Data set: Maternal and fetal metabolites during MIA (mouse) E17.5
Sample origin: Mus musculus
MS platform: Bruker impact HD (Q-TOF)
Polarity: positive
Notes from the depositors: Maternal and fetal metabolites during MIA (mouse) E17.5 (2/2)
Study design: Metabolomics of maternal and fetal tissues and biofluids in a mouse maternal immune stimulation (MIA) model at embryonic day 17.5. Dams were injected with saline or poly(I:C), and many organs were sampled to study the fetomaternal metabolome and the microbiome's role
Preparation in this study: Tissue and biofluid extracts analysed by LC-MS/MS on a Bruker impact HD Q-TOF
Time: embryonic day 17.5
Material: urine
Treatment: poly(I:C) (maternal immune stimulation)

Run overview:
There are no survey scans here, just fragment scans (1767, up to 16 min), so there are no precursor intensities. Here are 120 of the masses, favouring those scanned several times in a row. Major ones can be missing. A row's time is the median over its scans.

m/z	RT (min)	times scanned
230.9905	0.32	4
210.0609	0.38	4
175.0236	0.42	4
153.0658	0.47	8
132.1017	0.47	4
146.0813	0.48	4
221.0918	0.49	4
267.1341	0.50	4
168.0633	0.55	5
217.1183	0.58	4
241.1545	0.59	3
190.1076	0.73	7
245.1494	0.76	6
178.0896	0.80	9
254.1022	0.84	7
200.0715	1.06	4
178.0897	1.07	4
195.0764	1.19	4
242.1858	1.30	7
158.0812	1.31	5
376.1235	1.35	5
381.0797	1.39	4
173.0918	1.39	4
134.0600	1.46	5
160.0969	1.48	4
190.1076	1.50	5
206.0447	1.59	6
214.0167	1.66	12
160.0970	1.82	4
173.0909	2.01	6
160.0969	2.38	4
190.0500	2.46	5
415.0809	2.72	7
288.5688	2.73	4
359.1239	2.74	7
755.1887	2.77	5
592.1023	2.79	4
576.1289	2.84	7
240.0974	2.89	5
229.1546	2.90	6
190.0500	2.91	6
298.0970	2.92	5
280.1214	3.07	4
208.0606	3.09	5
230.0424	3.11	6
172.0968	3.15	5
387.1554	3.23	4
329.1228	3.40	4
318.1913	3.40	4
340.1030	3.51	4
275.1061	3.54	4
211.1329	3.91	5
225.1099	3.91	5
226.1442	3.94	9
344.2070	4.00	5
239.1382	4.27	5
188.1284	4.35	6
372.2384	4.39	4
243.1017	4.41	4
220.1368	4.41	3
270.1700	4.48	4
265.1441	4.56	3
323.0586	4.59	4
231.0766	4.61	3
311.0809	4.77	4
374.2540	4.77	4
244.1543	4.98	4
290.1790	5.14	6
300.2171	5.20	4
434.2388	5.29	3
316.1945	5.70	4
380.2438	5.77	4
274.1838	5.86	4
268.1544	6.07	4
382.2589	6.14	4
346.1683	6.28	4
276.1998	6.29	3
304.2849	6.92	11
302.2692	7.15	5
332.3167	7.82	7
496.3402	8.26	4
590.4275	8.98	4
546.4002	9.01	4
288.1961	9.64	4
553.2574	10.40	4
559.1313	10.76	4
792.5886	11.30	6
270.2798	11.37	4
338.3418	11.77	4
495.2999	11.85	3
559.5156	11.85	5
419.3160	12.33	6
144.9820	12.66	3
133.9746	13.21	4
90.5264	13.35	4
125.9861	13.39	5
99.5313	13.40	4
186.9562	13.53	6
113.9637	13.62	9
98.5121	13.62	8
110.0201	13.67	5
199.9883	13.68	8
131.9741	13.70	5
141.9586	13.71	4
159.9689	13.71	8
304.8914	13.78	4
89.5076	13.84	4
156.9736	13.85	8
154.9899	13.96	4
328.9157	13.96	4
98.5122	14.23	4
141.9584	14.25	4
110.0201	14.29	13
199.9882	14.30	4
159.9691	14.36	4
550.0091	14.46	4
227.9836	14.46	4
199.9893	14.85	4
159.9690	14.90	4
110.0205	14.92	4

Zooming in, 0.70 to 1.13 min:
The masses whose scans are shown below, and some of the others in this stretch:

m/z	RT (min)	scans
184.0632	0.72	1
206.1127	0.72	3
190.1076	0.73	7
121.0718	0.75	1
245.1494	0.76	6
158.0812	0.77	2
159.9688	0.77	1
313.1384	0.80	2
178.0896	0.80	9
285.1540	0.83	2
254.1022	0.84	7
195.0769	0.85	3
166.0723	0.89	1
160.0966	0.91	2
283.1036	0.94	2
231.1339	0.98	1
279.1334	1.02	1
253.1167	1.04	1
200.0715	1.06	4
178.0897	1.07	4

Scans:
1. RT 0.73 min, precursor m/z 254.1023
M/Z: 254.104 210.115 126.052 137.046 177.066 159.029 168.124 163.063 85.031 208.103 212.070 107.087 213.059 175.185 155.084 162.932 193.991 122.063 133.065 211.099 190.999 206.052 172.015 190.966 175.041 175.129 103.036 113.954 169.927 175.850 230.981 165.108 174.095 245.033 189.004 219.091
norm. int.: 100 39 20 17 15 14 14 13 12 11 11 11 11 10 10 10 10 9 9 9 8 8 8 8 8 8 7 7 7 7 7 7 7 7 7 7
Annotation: Fragments with one fitting formula: 107.087 C8H11+.

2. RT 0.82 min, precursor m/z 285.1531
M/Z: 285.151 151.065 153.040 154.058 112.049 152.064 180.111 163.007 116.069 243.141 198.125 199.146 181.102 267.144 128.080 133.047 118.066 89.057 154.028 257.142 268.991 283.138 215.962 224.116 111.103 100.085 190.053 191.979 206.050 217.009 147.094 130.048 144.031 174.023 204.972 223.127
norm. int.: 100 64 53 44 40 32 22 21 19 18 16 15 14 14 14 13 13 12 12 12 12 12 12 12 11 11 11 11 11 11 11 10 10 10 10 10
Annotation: Neutral losses: H2O to 267.144, C2H2O to 243.141. Fragments with one fitting formula: 116.069 C5H10NO2+, 112.049 C4H6N3O+.

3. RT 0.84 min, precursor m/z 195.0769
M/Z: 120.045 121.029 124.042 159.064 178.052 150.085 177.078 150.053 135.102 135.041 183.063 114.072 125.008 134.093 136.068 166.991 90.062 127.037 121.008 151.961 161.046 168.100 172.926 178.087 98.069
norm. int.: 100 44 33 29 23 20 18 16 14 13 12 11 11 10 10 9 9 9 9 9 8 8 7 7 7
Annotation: Tentatively 4-Aminohippuric acid, Nc1ccc(C(=O)NCC(=O)O)cc1 (C9H10N2O3, [M+H]+).

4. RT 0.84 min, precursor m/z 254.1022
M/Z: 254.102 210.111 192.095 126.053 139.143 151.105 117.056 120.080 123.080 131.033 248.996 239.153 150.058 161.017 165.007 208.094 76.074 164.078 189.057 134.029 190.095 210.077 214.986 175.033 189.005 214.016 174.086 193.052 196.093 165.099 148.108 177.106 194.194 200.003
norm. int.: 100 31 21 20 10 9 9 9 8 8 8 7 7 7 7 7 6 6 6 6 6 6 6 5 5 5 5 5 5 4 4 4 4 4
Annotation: Ion formula probably C12H16NO5+.

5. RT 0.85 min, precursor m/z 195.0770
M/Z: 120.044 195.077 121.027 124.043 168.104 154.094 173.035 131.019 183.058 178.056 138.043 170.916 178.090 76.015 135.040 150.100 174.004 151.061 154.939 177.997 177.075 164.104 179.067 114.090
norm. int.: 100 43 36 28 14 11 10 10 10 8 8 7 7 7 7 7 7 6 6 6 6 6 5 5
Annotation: Tentatively 4-Aminohippuric acid, Nc1ccc(C(=O)NCC(=O)O)cc1 or a related isomer (C9H10N2O3, [M+H]+). Confidence 0.61.
Assigned peaks:
m/z 195.077 C9H11N2O3+ (precursor)
m/z 121.027 C7H5O2+ (C2H6N2O lost)
m/z 120.044 C7H6NO+ (C2H5NO2 lost)
Structure candidates for C9H10N2O3 [M+H]+, most likely first:
4-Aminohippuric acid, Nc1ccc(C(=O)NCC(=O)O)cc1: 44%
4-pyridylacetylglycine, O=C(O)CNC(=O)Cc1ccncc1: 4%
other: 52%

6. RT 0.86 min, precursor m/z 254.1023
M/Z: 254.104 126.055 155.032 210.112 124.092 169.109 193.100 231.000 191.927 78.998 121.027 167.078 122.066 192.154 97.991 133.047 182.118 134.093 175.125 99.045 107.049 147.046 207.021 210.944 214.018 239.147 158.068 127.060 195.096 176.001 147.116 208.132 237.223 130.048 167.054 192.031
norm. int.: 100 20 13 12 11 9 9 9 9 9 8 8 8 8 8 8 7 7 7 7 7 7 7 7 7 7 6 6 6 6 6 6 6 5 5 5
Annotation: Neutral losses: CO2 to 210.112. Fragments with one fitting formula: 99.045 C5H7O2+.

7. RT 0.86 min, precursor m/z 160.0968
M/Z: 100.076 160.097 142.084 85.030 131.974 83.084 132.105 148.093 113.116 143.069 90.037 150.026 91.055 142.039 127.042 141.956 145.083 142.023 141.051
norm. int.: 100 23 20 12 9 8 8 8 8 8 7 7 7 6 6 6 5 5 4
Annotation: Likely formula C7H13NO3 ([M+H]+, ion C7H14NO3+). Confidence 0.89.
Assigned peaks:
m/z 160.097 C7H14NO3+ (precursor)
m/z 100.076 C5H10NO+ (C2H4O2 lost)
Structure candidates for C7H13NO3 [M+H]+, most likely first:
C2:0 N-Acyl 5-aminovaleric acid, CC(=O)NCCCCC(=O)O: 17%
methyl 5-(hydroxymethyl)pyrrolidine-2-carboxylate, COC(=O)C1CCC(CO)N1: 5%
other: 78%

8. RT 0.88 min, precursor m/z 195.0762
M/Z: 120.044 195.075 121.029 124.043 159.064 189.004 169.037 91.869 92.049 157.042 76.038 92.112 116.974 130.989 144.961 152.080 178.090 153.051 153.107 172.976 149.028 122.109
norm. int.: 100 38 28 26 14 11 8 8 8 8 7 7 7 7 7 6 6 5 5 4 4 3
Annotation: Tentatively 4-Aminohippuric acid, Nc1ccc(C(=O)NCC(=O)O)cc1 (C9H10N2O3, [M+H]+). Confidence 0.54.
Assigned peaks:
m/z 195.075 C9H11N2O3+ (precursor)
m/z 121.029 C7H5O2+ (C2H6N2O lost)
m/z 120.044 C7H6NO+ (C2H5NO2 lost)
m/z 92.049 C6H6N+
m/z 76.038 C2H6NO2+
Structure candidates for C9H10N2O3 [M+H]+, most likely first:
4-Aminohippuric acid, Nc1ccc(C(=O)NCC(=O)O)cc1: 54%
4-pyridylacetylglycine, O=C(O)CNC(=O)Cc1ccncc1: 5%
other: 41%

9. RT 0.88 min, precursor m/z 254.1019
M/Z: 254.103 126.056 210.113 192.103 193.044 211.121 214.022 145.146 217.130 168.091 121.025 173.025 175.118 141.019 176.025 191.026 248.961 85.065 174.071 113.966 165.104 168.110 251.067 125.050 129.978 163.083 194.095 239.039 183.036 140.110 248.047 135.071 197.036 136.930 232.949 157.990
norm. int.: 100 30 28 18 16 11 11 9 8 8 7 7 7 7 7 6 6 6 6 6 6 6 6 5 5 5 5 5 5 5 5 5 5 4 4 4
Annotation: Neutral losses: CO2 to 210.113. Fragments with one fitting formula: 126.056 C6H8NO2+. Formula candidates: C12H16NO5+, score 0.32.

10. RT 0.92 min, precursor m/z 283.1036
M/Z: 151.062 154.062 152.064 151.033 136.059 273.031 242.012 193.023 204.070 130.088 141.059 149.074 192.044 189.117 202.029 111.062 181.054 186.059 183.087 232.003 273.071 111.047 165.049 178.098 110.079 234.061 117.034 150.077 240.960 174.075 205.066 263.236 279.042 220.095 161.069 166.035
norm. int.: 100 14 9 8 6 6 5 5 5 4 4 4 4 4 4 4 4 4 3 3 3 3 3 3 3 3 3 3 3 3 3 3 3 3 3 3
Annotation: Neutral losses: C5H7NO3 to 154.062, C5H8O4 to 151.062.

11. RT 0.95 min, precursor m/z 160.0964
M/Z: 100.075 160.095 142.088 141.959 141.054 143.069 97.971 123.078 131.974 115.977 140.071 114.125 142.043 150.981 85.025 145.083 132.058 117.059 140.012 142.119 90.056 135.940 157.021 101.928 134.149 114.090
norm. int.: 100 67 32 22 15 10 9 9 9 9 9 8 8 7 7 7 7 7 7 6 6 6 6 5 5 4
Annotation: Likely formula C7H13NO3 ([M+H]+, ion C7H14NO3+). Confidence 0.70.
Assigned peaks:
m/z 160.095 C7H14NO3+ (precursor)
m/z 142.088 C7H12NO2+ (H2O lost)
m/z 100.075 C5H10NO+ (C2H4O2 lost)
m/z 90.056 C3H8NO2+ (C4H6O lost)
Structure candidates for C7H13NO3 [M+H]+, most likely first:
C2:0 N-Acyl 5-aminovaleric acid, CC(=O)NCCCCC(=O)O: 9%
COC(=O)C1CC(O)CCN1: 5%
methyl 5-(hydroxymethyl)pyrrolidine-2-carboxylate, COC(=O)C1CCC(CO)N1: 5%
other: 81%

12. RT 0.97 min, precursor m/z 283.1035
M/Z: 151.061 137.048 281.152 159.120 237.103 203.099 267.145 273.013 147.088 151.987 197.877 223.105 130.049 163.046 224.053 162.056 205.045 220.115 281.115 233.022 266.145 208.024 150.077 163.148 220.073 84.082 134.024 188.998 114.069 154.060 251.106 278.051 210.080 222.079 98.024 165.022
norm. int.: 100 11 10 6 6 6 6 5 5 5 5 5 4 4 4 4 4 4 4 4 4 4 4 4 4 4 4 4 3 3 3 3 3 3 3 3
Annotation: Neutral losses: C5H8O4 to 151.061. Formula candidates: C11H15N4O5+, score 0.14.

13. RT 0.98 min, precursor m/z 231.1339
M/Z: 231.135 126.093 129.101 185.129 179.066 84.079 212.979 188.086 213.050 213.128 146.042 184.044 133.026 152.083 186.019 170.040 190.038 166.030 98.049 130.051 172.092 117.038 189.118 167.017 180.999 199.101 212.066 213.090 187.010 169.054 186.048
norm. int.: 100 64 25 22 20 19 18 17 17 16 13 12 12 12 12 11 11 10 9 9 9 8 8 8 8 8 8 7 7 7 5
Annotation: Ion formula probably C10H19N2O4+. Some main peaks are unassigned, so the spectrum may be mixed.

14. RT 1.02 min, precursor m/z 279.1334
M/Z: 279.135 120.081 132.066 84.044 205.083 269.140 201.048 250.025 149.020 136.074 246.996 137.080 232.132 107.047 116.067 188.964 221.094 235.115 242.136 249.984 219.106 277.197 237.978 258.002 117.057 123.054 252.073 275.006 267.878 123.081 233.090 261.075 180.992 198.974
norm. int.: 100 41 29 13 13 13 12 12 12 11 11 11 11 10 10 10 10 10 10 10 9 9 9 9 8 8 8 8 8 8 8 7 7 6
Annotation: Ion formula probably C14H19N2O4+.

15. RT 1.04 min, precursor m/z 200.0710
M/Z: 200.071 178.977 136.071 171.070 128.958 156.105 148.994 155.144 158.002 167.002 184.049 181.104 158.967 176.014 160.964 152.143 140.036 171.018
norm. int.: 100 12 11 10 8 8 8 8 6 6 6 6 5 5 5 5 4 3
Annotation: Ion formula probably C7H15NNaO2S+. This ion alone may not settle the call.

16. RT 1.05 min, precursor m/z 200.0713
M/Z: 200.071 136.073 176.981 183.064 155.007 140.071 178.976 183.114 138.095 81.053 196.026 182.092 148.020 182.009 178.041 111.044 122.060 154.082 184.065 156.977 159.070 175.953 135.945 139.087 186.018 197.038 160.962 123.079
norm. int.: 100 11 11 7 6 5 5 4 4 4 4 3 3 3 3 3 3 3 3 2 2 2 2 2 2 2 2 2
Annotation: Ion formula probably C7H15NNaO2S+. This ion alone may not settle the call.

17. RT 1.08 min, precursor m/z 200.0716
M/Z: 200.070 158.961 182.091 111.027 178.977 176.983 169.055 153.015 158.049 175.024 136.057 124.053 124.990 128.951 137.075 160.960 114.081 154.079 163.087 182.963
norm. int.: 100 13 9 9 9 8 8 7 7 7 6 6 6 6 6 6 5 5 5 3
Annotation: Ion formula probably C7H15NNaO2S+. This ion alone may not settle the call.

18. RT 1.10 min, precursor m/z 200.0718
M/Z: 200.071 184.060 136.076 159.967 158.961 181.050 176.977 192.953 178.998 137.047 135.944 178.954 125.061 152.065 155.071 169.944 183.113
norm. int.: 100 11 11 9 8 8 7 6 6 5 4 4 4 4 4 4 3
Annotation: Ion formula probably C7H15NNaO2S+. This ion alone may not settle the call.

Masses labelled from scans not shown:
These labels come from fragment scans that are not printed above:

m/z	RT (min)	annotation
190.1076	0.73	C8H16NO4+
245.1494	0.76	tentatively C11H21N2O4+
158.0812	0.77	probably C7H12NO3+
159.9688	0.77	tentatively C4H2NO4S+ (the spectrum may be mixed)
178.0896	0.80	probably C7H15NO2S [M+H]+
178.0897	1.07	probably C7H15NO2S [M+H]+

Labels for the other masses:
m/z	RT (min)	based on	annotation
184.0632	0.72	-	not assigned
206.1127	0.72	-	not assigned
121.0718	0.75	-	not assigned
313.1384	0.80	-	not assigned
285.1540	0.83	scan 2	not assigned
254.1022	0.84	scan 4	tentatively C12H16NO5+
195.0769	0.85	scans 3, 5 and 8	tentatively 4-Aminohippuric acid, C9H10N2O3 [M+H]+
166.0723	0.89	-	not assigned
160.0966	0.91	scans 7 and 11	probably C7H13NO3 [M+H]+
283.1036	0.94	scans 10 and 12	not assigned
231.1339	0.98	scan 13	tentatively C10H19N2O4+ (the spectrum may be mixed)
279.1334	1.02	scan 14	tentatively C14H19N2O4+
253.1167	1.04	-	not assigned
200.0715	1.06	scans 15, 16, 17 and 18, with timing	probably [M+Na]+ of the molecule that gives 178.0897 (C7H15NO2S)

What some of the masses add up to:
- At 1.07 min, 2 masses probably come from one molecule, C7H15NO2S: 178.0897 [M+H]+ and 200.0715 [M+Na]+.